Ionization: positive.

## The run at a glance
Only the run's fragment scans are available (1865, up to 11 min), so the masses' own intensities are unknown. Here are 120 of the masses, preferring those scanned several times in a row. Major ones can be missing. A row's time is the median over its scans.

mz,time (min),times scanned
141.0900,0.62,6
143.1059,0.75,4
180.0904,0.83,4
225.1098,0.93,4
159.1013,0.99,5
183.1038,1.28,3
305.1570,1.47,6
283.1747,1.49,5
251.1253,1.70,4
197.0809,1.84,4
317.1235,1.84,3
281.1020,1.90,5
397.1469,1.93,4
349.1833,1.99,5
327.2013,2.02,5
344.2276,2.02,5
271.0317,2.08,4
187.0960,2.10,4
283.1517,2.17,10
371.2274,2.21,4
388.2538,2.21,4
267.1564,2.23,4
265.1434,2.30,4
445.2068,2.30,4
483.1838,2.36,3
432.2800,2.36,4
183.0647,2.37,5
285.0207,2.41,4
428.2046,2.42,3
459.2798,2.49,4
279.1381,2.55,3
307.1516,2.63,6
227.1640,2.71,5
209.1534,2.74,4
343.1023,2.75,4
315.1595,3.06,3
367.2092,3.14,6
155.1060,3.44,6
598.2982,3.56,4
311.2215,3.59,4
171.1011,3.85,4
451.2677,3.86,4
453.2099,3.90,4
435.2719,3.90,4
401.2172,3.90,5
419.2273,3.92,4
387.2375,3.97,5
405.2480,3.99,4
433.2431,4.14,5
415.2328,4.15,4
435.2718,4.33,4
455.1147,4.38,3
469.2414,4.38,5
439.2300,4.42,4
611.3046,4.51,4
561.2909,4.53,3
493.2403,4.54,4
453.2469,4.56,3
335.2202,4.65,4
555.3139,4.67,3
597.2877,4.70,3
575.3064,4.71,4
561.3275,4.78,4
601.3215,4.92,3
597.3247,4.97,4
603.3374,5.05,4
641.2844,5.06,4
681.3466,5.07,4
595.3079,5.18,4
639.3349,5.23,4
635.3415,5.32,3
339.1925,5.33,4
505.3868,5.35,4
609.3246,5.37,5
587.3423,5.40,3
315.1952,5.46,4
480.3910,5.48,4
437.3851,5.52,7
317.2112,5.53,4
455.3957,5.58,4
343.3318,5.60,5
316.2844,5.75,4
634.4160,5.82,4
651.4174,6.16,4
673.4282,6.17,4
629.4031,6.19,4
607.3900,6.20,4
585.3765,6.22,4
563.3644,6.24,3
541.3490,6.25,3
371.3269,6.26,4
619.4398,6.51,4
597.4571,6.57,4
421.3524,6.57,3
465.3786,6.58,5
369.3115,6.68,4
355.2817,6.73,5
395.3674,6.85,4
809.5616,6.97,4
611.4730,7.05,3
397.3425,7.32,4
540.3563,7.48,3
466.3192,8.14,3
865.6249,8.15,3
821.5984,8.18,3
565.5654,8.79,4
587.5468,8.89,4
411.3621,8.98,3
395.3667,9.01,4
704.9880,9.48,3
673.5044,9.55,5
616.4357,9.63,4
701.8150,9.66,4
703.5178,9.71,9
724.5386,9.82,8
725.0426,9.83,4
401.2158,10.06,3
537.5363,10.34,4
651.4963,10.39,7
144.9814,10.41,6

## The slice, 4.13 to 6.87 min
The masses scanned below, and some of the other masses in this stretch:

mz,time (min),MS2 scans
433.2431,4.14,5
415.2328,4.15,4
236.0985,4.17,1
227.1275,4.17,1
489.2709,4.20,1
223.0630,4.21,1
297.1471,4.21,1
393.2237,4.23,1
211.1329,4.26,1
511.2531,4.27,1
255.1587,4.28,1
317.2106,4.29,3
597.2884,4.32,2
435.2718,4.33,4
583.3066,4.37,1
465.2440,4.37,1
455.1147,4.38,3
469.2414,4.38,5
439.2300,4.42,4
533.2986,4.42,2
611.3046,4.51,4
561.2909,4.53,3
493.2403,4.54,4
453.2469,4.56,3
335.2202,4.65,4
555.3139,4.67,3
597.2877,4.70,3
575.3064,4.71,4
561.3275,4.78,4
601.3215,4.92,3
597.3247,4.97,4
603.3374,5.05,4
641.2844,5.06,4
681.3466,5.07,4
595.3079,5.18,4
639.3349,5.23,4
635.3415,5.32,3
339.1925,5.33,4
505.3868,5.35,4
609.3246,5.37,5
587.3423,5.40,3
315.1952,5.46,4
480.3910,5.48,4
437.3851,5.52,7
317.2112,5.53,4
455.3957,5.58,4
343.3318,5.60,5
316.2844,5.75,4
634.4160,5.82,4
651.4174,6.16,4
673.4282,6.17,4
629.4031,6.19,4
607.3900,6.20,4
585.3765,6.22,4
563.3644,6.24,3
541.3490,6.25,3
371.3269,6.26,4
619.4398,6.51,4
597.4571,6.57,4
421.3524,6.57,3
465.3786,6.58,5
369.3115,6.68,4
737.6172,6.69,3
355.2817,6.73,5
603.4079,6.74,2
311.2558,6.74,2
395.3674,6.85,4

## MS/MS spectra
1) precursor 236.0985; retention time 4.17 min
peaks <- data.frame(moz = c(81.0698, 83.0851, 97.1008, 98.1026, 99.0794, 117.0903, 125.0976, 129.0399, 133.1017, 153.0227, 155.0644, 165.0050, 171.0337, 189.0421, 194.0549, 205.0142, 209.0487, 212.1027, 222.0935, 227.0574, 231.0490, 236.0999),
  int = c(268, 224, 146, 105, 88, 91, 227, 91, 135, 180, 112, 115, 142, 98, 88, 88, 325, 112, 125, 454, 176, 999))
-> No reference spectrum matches. Formula: undetermined. Small ions: 83.0851 C6H11+, 81.0698 C6H9+.

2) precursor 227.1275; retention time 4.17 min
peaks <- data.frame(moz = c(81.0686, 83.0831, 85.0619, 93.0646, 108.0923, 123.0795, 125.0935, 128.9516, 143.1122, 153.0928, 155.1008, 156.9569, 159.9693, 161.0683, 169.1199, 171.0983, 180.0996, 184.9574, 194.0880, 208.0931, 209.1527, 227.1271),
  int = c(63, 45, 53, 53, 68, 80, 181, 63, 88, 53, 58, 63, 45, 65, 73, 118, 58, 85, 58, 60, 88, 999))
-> Best ion formula, uncertain: C12H19O4+. This scan alone may not settle the call.

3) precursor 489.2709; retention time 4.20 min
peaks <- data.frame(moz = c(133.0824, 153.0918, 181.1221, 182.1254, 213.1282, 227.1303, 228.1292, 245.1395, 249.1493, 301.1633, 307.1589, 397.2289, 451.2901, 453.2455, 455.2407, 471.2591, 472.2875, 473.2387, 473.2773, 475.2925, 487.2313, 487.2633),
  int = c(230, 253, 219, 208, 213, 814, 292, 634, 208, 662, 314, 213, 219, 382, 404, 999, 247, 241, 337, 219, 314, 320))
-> Best ion formula, uncertain: C24H41O10+. This scan alone may not settle the call.

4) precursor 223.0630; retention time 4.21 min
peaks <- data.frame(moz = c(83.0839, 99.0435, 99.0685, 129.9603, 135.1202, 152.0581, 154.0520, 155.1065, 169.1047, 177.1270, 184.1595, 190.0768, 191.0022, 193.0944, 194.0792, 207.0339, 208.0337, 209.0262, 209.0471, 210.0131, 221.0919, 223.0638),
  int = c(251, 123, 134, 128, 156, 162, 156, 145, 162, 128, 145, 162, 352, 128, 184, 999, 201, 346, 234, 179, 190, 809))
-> Reads as siloxane background ion. This scan alone may not settle the call.

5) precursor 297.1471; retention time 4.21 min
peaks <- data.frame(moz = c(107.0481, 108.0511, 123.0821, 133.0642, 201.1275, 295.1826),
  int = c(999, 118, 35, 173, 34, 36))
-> C19H21O3+; most likely C19H20O3 as [M+H]+. No structure assigned. This scan alone may not settle the call.
Ranked candidates for C19H20O3 [M+H]+: Platyphyllenone, O=C(C=CCCc1ccc(O)cc1)CCc1ccc(O)cc1, p=0.16; none of these, p=0.84
Assigned peaks: 133.0642 = C9H9O+; 107.0481 = C7H7O+

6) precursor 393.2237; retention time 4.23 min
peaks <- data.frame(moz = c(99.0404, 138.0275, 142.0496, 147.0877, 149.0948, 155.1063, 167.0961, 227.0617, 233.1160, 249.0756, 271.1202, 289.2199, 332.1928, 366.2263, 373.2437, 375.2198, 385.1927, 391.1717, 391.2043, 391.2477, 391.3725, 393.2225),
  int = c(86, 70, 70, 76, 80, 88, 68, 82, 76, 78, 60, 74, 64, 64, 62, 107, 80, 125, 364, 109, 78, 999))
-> Best ion formula, uncertain: C20H34NaO6+. This ion alone may not settle the call.

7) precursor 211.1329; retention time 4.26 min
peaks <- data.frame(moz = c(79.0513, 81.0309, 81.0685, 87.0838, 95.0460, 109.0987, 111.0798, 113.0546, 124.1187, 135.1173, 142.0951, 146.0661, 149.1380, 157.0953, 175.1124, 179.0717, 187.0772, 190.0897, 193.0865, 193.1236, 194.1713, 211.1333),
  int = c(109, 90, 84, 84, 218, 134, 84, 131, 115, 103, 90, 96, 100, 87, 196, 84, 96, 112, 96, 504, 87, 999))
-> Ion formula C12H19O3+; adduct and structure open.

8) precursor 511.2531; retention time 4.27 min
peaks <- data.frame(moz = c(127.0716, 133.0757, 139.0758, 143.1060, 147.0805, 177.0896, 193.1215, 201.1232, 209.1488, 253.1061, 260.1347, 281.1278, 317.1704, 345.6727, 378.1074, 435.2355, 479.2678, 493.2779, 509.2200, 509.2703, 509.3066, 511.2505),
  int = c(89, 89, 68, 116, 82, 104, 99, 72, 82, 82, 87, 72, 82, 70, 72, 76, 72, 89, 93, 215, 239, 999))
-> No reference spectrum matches. Formula: undetermined. Small ions: 139.0758 C8H11O2+, 133.0757 C8H9N2+.

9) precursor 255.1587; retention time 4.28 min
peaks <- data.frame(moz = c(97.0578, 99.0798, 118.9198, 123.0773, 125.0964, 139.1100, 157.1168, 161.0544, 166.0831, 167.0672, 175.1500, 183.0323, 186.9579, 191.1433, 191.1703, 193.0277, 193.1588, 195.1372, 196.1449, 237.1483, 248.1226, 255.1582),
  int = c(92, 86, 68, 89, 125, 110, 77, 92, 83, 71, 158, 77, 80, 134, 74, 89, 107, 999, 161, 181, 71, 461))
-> Ion formula C14H23O4+; adduct and structure open.
Assigned peaks: 255.1582 = C14H23O4+ precursor; 237.1483 = C14H21O3+ loss of H2O; 195.1372 = C12H19O2+ loss of C2H4O2; 193.1588 = C13H21O+ loss of CH2O3; 191.1433 = C13H19O+ loss of CH2O2 + H2O; 125.0964 = C8H13O+; 99.0798 = C6H11O+

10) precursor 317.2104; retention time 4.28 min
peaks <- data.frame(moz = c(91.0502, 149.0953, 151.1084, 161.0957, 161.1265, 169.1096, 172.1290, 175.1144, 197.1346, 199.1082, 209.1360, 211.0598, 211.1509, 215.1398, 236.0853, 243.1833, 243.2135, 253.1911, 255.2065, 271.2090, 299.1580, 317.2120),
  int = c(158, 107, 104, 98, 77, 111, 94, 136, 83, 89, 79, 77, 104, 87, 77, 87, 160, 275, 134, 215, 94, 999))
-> Best ion formula, uncertain: C20H29O3+.

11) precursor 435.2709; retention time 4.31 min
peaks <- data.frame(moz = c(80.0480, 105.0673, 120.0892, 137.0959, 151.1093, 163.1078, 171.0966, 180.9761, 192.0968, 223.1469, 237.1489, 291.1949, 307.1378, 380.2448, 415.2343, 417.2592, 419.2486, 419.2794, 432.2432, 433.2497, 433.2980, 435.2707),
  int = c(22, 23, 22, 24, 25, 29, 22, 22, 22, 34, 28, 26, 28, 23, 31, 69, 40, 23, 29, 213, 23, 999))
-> Best ion formula, uncertain: C23H40NaO6+. This scan alone may not settle the call.

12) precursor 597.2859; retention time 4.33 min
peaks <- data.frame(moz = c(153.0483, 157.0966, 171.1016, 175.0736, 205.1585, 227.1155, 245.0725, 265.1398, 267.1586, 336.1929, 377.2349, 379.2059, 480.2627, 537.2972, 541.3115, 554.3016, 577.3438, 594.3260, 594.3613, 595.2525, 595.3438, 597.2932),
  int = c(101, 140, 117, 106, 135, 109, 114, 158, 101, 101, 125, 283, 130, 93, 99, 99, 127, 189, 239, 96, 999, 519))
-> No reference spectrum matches. Formula: undetermined. Small ions: 171.1016 C9H15O3+.

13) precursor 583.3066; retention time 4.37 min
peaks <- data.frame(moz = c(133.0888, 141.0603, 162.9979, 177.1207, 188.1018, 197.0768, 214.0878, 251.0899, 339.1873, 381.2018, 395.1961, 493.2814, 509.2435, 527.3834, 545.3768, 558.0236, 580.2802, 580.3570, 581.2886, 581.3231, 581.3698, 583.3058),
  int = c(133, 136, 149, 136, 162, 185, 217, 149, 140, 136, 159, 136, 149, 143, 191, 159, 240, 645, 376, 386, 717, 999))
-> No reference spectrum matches. Formula: undetermined.

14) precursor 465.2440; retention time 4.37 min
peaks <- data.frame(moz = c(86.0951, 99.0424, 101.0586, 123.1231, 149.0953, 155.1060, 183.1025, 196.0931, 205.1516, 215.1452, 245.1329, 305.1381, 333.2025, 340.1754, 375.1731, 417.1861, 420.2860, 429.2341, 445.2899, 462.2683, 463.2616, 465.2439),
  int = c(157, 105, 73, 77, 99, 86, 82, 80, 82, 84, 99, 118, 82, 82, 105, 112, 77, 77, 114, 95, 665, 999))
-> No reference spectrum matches. Formula: undetermined. Losses from the precursor: C5H8O4 to 333.2025.

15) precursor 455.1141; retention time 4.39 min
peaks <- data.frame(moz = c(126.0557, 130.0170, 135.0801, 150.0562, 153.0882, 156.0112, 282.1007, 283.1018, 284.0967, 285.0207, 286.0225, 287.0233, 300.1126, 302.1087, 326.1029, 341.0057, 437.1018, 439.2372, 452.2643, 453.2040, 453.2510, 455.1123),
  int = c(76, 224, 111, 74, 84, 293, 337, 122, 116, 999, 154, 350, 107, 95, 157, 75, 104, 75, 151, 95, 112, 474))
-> C19H24ClN4O5S+; most likely C19H23ClN4O5S as [M+H]+. No structure assigned.
Ranked candidates for C19H23ClN4O5S [M+H]+: O=C(O)CCCCCCCC(=O)Nc1ccc(S(=O)(=O)Nc2ccc(Cl)nn2)cc1 (in silico), p=0.18; none of these, p=0.82
Assigned peaks: 455.1123 = C19H24ClN4O5S+ precursor; 437.1018 = C19H22ClN4O4S+ loss of H2O; 326.1029 = C18H16NO5+; 302.1087 = C13H21ClN3OS+; 287.0233 = C14H9NO4S+•; 285.0207 = C10H10ClN4O2S+; 284.0967 = C13H19ClN3S+; 282.1007 = C13H17ClN3O2+; 156.0112 = C6H6NO2S+; 135.0801 = C9H11O+; 130.0170 = C4H5ClN3+

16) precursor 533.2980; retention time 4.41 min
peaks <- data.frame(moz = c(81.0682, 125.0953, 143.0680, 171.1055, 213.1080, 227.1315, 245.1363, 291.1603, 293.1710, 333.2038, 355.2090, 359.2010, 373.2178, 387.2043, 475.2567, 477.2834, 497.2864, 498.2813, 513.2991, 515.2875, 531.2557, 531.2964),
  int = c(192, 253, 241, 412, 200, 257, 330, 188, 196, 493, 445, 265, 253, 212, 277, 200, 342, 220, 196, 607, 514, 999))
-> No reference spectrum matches. Formula: undetermined. Losses from the precursor: H2O to 515.2875.

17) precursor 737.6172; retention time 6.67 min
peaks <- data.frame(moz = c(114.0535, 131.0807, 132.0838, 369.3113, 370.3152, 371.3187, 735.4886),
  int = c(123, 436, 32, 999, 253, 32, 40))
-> Best ion formula, uncertain: C42H81N4O6+.
Assigned peaks: 369.3113 = C21H41N2O3+; 131.0807 = C5H11N2O2+

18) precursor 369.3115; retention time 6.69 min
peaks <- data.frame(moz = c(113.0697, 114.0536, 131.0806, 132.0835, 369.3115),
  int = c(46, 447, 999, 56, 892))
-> Ion formula C21H41N2O3+; adduct and structure open. This scan alone may not settle the call.
Ranked candidates for C21H40N2O3 [M+H]+: N-[3-(oxaldehydoylamino)propyl]hexadecanamide, CCCCCCCCCCCCCCCC(=O)NCCCNC(=O)C=O, p=0.15; none of these, p=0.85
Assigned peaks: 369.3115 = C21H41N2O3+ precursor; 131.0806 = C5H11N2O2+; 113.0697 = C5H9N2O+

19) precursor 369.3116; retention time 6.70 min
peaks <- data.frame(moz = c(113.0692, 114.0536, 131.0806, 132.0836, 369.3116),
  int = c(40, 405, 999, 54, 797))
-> C21H41N2O3+; most likely C21H40N2O3 as [M+H]+. No structure assigned.
Ranked candidates for C21H40N2O3 [M+H]+: CCCCCCCCCCCCCCCC(=O)NCCN1CCOC1=O (in silico), p=0.19; none of these, p=0.81
Assigned peaks: 369.3116 = C21H41N2O3+ precursor; 131.0806 = C5H11N2O2+

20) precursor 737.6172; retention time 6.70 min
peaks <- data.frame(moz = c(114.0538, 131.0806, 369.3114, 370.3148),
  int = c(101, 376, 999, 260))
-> Elutes with scan 19, and the two masses fit one molecule, C21H40N2O3, as [M+H]+ there and [2M+H]+ here. So this ion is probably C42H81N4O6+.
Assigned peaks: 369.3114 = C21H41N2O3+; 131.0806 = C5H11N2O2+; 114.0538 = C5H8NO2+

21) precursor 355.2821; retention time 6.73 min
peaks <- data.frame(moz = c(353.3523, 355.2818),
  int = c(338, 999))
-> Ion formula C19H40NaO4+; adduct and structure open. This ion alone may not settle the call.

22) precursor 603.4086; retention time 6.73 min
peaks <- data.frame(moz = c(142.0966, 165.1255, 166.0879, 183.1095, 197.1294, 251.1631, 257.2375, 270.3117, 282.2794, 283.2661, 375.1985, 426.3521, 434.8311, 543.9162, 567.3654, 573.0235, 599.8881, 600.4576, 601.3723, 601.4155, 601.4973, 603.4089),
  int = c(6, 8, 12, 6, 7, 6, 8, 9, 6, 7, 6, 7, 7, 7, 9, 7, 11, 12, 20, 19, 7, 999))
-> Best ion formula, uncertain: C30H60NaO10+. This ion alone may not settle the call.

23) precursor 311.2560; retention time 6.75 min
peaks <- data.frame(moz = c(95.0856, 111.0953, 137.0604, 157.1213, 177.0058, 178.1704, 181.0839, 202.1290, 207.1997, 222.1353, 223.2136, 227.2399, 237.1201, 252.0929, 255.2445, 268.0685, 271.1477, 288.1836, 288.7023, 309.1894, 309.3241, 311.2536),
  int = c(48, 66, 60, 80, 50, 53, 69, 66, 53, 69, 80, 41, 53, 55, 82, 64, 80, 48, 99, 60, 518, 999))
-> Ion formula C17H36NaO3+; adduct and structure open. This ion alone may not settle the call.

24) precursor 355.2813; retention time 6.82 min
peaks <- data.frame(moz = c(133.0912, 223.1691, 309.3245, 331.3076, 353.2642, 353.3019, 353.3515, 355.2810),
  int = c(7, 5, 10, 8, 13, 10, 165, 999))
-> Best ion formula, uncertain: C19H40NaO4+. This ion alone may not settle the call.

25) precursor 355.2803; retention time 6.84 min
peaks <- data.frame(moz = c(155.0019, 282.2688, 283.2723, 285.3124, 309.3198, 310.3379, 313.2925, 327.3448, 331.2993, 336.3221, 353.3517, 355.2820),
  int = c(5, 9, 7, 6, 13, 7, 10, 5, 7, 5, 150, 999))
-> Best ion formula, uncertain: C19H40NaO4+. This ion alone may not settle the call.

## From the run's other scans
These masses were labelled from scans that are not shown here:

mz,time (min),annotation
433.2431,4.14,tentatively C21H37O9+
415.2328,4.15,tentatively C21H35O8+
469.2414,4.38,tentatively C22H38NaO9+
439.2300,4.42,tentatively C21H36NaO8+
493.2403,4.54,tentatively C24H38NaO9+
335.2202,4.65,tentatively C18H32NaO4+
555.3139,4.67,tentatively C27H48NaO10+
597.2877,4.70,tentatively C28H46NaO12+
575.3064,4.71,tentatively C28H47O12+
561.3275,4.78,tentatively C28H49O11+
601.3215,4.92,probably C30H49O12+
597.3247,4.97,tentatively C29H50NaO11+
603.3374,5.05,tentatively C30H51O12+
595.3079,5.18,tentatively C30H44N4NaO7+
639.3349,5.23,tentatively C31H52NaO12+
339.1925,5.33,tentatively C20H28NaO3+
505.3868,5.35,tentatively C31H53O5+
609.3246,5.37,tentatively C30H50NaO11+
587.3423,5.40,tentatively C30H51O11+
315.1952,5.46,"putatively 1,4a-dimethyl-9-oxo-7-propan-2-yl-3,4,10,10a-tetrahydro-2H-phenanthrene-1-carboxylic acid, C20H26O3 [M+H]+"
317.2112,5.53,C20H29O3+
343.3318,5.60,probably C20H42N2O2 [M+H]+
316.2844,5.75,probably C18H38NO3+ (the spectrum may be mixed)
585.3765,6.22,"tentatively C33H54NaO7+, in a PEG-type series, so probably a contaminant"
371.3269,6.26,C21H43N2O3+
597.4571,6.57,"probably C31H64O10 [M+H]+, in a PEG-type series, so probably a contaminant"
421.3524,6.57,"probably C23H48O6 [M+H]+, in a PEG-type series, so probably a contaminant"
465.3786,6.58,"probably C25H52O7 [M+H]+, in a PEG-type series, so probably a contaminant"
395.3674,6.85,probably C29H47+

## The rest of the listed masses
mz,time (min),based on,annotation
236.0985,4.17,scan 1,unknown
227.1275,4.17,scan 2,tentatively C12H19O4+
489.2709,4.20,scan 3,tentatively C24H41O10+
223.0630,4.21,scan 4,probably a siloxane background ion
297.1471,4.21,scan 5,probably C19H20O3 [M+H]+
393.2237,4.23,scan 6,tentatively C20H34NaO6+
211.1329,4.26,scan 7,probably C12H19O3+
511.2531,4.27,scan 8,unknown
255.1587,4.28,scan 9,C14H23O4+
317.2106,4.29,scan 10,tentatively C20H29O3+
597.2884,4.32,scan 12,unknown
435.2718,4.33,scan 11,tentatively C23H40NaO6+
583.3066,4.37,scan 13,unknown
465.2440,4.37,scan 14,unknown
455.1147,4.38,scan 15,probably C19H23ClN4O5S [M+H]+
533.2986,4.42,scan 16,unknown
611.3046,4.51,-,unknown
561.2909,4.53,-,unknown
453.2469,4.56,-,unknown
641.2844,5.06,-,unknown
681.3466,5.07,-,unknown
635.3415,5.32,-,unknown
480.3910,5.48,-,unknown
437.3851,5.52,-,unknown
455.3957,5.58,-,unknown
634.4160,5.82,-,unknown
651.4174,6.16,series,"likely an ethoxylated polymer, in a series 44.026 Da apart in neutral mass"
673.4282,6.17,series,"likely an ethoxylated polymer, in a series 44.026 Da apart in neutral mass"
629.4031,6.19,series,"likely an ethoxylated polymer, in a series 44.026 Da apart in neutral mass"
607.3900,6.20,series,"likely an ethoxylated polymer, in a series 44.026 Da apart in neutral mass"
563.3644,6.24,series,"likely an ethoxylated polymer, in a series 44.026 Da apart in neutral mass"
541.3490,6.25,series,"likely an ethoxylated polymer, in a series 44.026 Da apart in neutral mass"
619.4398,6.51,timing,"probably [M+Na]+ of the molecule that gives 597.4571 (C31H64O10), in a PEG-type series, so probably a contaminant"
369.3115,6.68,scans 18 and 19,probably C21H40N2O3 [M+H]+
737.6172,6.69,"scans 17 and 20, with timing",probably [2M+H]+ of the molecule that gives 369.3115 (C21H40N2O3)
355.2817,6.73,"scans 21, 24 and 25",probably C19H40NaO4+
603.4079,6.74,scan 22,tentatively C30H60NaO10+
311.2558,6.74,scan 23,probably C17H36NaO3+

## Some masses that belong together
- At 6.57 min, 2 masses probably come from one molecule, C31H64O10, in a PEG-type series, so probably a contaminant: 597.4571 [M+H]+ and 619.4398 [M+Na]+.
- At 6.68 min, 2 masses probably come from one molecule, C21H40N2O3: 369.3115 [M+H]+ and 737.6172 [2M+H]+.